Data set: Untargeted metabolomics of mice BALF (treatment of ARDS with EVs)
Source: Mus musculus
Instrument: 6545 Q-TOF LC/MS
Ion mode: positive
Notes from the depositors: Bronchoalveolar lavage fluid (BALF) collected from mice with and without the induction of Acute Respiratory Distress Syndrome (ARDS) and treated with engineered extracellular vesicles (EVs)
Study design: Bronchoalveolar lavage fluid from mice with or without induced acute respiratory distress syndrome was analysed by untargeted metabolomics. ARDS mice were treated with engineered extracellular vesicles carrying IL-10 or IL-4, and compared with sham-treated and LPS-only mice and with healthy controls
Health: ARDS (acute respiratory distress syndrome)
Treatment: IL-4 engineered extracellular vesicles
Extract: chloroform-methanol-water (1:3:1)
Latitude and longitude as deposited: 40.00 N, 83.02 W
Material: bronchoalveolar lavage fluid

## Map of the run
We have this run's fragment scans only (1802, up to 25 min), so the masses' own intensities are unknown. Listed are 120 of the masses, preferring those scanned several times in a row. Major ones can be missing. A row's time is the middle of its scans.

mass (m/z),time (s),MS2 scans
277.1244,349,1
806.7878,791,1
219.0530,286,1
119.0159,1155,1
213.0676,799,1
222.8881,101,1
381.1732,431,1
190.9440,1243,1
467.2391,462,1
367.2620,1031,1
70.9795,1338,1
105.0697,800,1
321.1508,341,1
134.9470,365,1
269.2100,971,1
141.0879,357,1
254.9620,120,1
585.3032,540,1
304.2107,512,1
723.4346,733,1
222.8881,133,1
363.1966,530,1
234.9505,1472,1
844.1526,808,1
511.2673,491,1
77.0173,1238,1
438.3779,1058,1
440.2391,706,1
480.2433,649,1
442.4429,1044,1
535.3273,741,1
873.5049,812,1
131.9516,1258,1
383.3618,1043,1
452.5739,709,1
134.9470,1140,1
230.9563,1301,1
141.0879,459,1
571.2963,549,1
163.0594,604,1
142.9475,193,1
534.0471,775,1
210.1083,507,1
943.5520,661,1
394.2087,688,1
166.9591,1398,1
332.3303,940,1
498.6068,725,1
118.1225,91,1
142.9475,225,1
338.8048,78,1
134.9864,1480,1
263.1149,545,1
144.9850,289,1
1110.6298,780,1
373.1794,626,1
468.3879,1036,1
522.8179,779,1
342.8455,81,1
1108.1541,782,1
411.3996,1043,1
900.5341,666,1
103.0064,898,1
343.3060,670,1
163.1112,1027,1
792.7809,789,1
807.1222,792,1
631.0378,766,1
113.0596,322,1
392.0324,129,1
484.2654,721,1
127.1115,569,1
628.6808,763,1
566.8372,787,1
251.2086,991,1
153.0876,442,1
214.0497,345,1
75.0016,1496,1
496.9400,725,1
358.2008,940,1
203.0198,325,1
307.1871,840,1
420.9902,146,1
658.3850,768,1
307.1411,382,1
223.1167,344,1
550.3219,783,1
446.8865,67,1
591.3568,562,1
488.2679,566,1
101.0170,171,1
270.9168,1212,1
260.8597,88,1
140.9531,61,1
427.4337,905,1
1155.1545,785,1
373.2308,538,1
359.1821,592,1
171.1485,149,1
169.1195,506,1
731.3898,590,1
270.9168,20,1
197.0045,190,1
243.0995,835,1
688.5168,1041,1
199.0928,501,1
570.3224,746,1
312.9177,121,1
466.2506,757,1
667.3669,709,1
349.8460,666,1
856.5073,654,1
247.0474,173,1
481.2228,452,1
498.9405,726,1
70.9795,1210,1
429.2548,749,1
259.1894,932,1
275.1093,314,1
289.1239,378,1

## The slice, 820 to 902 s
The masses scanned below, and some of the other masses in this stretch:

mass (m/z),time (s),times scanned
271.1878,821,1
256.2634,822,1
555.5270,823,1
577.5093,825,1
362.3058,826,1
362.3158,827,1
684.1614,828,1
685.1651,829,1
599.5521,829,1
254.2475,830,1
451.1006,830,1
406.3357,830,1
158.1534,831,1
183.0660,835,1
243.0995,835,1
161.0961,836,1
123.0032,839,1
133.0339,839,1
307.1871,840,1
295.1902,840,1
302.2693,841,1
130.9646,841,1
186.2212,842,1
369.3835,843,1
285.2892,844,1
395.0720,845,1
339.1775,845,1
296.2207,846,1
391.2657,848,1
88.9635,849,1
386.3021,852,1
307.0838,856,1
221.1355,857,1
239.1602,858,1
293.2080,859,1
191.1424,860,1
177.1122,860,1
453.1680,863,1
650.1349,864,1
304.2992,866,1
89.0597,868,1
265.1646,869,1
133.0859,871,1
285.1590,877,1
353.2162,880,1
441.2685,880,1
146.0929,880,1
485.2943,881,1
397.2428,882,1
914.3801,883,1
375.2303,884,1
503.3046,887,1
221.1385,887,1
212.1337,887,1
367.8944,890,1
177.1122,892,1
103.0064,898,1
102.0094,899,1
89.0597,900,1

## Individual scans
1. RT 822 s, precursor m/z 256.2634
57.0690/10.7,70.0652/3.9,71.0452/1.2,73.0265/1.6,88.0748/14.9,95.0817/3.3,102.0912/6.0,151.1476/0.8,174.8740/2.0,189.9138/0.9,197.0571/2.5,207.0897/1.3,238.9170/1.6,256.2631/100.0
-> Tentatively 4-Dodecylmorpholine, CCCCCCCCCCCCN1CCOCC1 or a related isomer (C16H33NO, [M+H]+). (p = 0.55).
Annotated peaks: 57.0690 C4H9+; 70.0652 C4H8N+; 88.0748 C4H10NO+; 102.0912 C5H12NO+; 256.2631 C16H34NO+ (precursor)

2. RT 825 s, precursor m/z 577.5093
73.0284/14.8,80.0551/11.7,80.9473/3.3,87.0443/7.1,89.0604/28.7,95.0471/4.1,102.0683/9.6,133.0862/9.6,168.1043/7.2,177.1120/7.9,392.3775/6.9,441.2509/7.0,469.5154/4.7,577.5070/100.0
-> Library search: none. Formula: undetermined.

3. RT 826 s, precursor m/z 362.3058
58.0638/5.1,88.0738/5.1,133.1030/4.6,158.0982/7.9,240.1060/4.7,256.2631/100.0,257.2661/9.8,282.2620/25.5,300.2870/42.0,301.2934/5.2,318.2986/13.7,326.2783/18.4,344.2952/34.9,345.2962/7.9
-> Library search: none. Tentative formulas, best first: C23H40NO2+, score 0.76. The first would be C23H39NO2 as [M+H]+. Assuming C23H40NO2+: fragment formulas: 344.2952 C23H38NO+, 256.2631 C16H34NO+. Precursor loses H2O to 344.2952.

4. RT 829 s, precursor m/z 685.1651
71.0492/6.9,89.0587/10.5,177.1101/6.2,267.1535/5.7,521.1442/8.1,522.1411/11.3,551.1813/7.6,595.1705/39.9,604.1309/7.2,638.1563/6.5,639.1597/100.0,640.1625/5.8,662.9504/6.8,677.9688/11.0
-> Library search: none. Formula: undetermined. Precursor loses CH2O2 to 639.1597.

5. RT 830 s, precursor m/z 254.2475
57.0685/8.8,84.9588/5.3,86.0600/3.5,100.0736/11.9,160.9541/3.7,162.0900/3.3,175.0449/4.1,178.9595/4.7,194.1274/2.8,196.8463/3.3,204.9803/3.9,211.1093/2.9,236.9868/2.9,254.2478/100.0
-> Ion formula probably C16H32NO+. A better scan would help confirm this.

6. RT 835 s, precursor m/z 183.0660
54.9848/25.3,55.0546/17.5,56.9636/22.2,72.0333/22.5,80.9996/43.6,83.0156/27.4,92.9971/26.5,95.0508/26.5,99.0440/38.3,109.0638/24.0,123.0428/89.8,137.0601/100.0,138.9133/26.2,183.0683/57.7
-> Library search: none. Formula: undetermined. Precursor loses CH2O2 to 137.0601.

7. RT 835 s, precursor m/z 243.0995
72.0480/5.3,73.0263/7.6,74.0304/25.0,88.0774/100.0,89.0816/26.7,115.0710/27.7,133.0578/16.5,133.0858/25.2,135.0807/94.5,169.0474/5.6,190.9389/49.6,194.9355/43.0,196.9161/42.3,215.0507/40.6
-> Ion formula probably C13H16NaO3+. Another ion of the same compound would help confirm this. Much of the strong signal is not assigned to this ion.

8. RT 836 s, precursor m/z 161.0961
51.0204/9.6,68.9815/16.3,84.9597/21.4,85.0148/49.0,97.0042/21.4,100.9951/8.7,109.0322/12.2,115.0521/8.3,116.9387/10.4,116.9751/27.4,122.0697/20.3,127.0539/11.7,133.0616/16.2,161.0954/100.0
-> Ion formula C11H13O+; adduct and structure open. A better scan would help confirm this. Much of the strong signal is not assigned to this ion.

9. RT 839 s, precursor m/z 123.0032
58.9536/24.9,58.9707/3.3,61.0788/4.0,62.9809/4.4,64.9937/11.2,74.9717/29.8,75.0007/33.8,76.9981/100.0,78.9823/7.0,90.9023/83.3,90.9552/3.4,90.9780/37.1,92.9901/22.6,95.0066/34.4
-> Likely inorganic or metal-containing ion. A better scan would help confirm this. (p = 0.75)

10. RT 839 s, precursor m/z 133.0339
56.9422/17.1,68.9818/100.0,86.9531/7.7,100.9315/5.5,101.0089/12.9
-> Likely magnesium adduct ion: MgC3H9O4+. (p = 0.74)

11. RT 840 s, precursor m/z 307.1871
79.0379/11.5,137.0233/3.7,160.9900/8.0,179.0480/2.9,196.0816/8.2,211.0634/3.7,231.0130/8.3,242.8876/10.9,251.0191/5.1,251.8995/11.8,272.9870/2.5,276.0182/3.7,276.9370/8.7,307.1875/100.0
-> Ion formula probably C16H28NaO4+. Another ion of the same compound would help confirm this.

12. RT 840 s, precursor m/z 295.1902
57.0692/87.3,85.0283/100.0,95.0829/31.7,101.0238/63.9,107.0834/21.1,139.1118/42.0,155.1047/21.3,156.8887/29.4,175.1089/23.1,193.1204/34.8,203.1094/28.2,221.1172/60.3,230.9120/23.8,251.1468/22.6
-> Ion C17H27O4+, likely [M+H]+ of C17H26O4; structure open.

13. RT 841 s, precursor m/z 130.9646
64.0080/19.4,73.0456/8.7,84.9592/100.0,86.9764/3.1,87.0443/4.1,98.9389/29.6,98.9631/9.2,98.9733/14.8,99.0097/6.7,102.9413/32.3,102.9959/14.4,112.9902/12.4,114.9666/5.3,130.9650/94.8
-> Likely inorganic or metal-containing ion. A better scan would help confirm this. (p = 0.78)

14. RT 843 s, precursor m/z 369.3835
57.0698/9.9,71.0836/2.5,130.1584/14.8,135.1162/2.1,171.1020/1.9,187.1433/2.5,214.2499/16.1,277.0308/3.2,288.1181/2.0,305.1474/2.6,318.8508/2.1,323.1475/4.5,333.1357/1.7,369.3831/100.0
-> Ion formula probably C23H49N2O+. A better scan would help confirm this.

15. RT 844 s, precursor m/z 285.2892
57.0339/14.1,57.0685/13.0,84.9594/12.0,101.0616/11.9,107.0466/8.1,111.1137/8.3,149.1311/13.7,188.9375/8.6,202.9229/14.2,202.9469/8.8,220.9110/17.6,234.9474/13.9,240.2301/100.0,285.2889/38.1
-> Ion C17H37N2O+, likely [M+H]+ of C17H36N2O; structure open. (p = 0.79).
Annotated peaks: 57.0339 C3H5O+; 149.1311 C11H17+; 240.2301 C15H30NO+ loss of C2H7N; 285.2889 C17H37N2O+ (precursor)

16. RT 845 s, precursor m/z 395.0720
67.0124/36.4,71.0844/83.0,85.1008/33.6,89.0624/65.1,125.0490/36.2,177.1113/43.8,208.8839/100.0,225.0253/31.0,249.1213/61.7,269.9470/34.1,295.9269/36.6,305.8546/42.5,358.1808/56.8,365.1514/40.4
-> Ion formula probably C19H16NaO8+. A better scan would help confirm this. Much of the strong signal is not assigned to this ion.

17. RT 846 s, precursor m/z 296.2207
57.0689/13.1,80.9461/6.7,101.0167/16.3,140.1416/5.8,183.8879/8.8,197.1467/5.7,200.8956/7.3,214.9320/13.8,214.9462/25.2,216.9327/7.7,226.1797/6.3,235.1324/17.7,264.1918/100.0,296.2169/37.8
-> Ion formula probably C17H30NO3+. Much of the strong signal is not assigned to this ion.

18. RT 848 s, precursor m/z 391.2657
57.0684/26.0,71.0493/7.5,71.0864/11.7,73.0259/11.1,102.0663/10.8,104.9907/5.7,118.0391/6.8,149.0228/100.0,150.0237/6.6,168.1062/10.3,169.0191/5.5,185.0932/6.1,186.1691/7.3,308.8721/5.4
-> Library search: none. Formula: undetermined.

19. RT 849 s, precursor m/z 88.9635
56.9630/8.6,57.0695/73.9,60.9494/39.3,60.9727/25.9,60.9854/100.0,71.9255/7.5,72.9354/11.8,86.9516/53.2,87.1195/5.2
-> Likely inorganic or metal-containing ion. (p = 0.80)

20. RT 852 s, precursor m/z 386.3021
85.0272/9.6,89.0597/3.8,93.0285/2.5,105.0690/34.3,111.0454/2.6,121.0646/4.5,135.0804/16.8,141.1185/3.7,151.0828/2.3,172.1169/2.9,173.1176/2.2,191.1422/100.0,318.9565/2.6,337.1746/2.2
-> [M+NH4]+ of C25H36O2; best candidate, uncertain: 2,2'-Methylenebis(6-tert-butyl-4-ethylphenol), CCc1cc(Cc2cc(CC)cc(C(C)(C)C)c2O)c(O)c(C(C)(C)C)c1. A better scan would help confirm this. (p = 0.55).
Annotated peaks: 85.0272 C4H5O2+; 105.0690 C8H9+; 121.0646 C8H9O+; 135.0804 C9H11O+; 191.1422 C13H19O+
Chance of each structure for C25H36O2 [M+NH4]+: 2,2'-Methylenebis(6-tert-butyl-4-ethylphenol), CCc1cc(Cc2cc(CC)cc(C(C)(C)C)c2O)c(O)c(C(C)(C)C)c1: 0.55; Cc1cc(C(C)(C)C)c(O)c(C)c1Cc1c(C)cc(C(C)(C)C)c(O)c1C: 0.14; something else: 0.31

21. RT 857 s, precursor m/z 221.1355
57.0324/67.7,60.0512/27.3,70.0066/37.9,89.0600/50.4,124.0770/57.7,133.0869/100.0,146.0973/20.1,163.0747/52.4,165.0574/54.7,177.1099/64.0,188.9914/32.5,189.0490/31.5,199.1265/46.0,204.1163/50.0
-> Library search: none. Formula: undetermined.

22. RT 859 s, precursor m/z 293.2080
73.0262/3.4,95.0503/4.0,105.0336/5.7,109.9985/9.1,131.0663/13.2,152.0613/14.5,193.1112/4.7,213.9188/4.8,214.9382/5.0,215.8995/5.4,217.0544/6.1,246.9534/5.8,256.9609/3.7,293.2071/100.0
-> Ion formula probably C16H30NaO3+. Another ion of the same compound would help confirm this.

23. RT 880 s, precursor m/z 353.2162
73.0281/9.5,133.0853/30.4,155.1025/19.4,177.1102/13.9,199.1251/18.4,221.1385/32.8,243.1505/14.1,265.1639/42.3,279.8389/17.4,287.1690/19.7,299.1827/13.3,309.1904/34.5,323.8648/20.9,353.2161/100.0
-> Ion formula probably C16H33O8+.

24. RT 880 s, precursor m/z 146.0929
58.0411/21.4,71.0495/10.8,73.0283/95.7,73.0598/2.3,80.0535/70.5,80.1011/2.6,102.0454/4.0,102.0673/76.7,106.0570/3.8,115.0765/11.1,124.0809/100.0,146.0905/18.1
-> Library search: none. Formula: undetermined.

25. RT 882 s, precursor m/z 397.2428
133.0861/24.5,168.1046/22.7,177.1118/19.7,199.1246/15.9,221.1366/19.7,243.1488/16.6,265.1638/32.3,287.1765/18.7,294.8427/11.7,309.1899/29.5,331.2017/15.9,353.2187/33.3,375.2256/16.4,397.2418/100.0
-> Ion formula probably C18H37O9+.

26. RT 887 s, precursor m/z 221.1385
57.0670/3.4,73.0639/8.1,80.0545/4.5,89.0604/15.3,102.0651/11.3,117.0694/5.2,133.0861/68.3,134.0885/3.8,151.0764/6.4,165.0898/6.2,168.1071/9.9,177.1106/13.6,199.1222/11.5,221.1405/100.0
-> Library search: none. Tentative formulas, best first: C10H21O5+, score 0.27.

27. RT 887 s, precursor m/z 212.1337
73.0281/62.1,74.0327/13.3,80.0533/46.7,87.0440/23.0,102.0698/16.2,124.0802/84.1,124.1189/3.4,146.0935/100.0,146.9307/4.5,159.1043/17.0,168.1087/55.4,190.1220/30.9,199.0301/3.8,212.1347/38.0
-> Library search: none. Formula: undetermined.

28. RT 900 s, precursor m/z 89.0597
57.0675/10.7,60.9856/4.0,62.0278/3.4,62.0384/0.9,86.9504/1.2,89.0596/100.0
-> Ion formula probably C4H9O2+.

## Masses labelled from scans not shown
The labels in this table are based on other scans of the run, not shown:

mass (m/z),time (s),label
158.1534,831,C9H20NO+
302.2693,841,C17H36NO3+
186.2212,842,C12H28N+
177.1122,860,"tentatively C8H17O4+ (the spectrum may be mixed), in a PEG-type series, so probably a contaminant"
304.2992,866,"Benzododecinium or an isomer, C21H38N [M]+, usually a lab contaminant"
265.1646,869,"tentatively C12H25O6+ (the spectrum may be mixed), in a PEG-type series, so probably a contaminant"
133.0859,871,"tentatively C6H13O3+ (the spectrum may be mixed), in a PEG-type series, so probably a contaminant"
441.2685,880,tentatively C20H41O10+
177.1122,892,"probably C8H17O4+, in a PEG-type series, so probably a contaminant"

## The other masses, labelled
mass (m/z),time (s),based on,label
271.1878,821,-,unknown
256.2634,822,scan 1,"tentatively 4-Dodecylmorpholine or an isomer, C16H33NO [M+H]+, usually a lab contaminant"
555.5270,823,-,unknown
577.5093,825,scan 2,unknown
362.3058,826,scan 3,unknown
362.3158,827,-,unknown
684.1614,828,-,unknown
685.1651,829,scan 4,unknown
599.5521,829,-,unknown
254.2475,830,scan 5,tentatively C16H32NO+
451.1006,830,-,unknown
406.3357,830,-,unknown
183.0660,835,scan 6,unknown
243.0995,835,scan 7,tentatively C13H16NaO3+ (the spectrum may be mixed)
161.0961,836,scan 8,probably C11H13O+ (the spectrum may be mixed)
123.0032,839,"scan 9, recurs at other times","probably an inorganic or metal-containing ion (perhaps background, or a peak's tail)"
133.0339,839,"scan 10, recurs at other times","probably a magnesium adduct ion (perhaps background, or a peak's tail)"
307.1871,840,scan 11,tentatively C16H28NaO4+
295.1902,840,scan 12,probably C17H26O4 [M+H]+
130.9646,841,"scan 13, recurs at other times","probably an inorganic or metal-containing ion (perhaps background, or a peak's tail)"
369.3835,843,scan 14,tentatively C23H49N2O+
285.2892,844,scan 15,probably C17H36N2O [M+H]+
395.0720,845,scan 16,tentatively C19H16NaO8+ (the spectrum may be mixed)
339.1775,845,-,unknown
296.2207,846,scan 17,tentatively C17H30NO3+ (the spectrum may be mixed)
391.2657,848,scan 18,unknown
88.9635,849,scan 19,probably an inorganic or metal-containing ion
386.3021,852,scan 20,"tentatively 2,2'-Methylenebis(6-tert-butyl-4-ethylphenol), C25H36O2 [M+NH4]+, usually a lab contaminant"
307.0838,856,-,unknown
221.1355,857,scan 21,unknown
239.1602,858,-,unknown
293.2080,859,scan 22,tentatively C16H30NaO3+
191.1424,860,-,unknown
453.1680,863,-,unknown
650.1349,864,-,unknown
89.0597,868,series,"probably an ethoxylated polymer, one of a series 44.026 Da apart in neutral mass"
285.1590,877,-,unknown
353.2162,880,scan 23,tentatively C16H33O8+
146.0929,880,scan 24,unknown
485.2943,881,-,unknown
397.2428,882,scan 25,tentatively C18H37O9+
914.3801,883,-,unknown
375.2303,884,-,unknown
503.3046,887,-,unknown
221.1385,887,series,"probably an ethoxylated polymer, one of a series 44.026 Da apart in neutral mass"
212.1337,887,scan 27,unknown
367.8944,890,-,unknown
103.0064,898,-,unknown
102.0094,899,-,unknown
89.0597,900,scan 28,"tentatively C4H9O2+, in a PEG-type series, so probably a contaminant"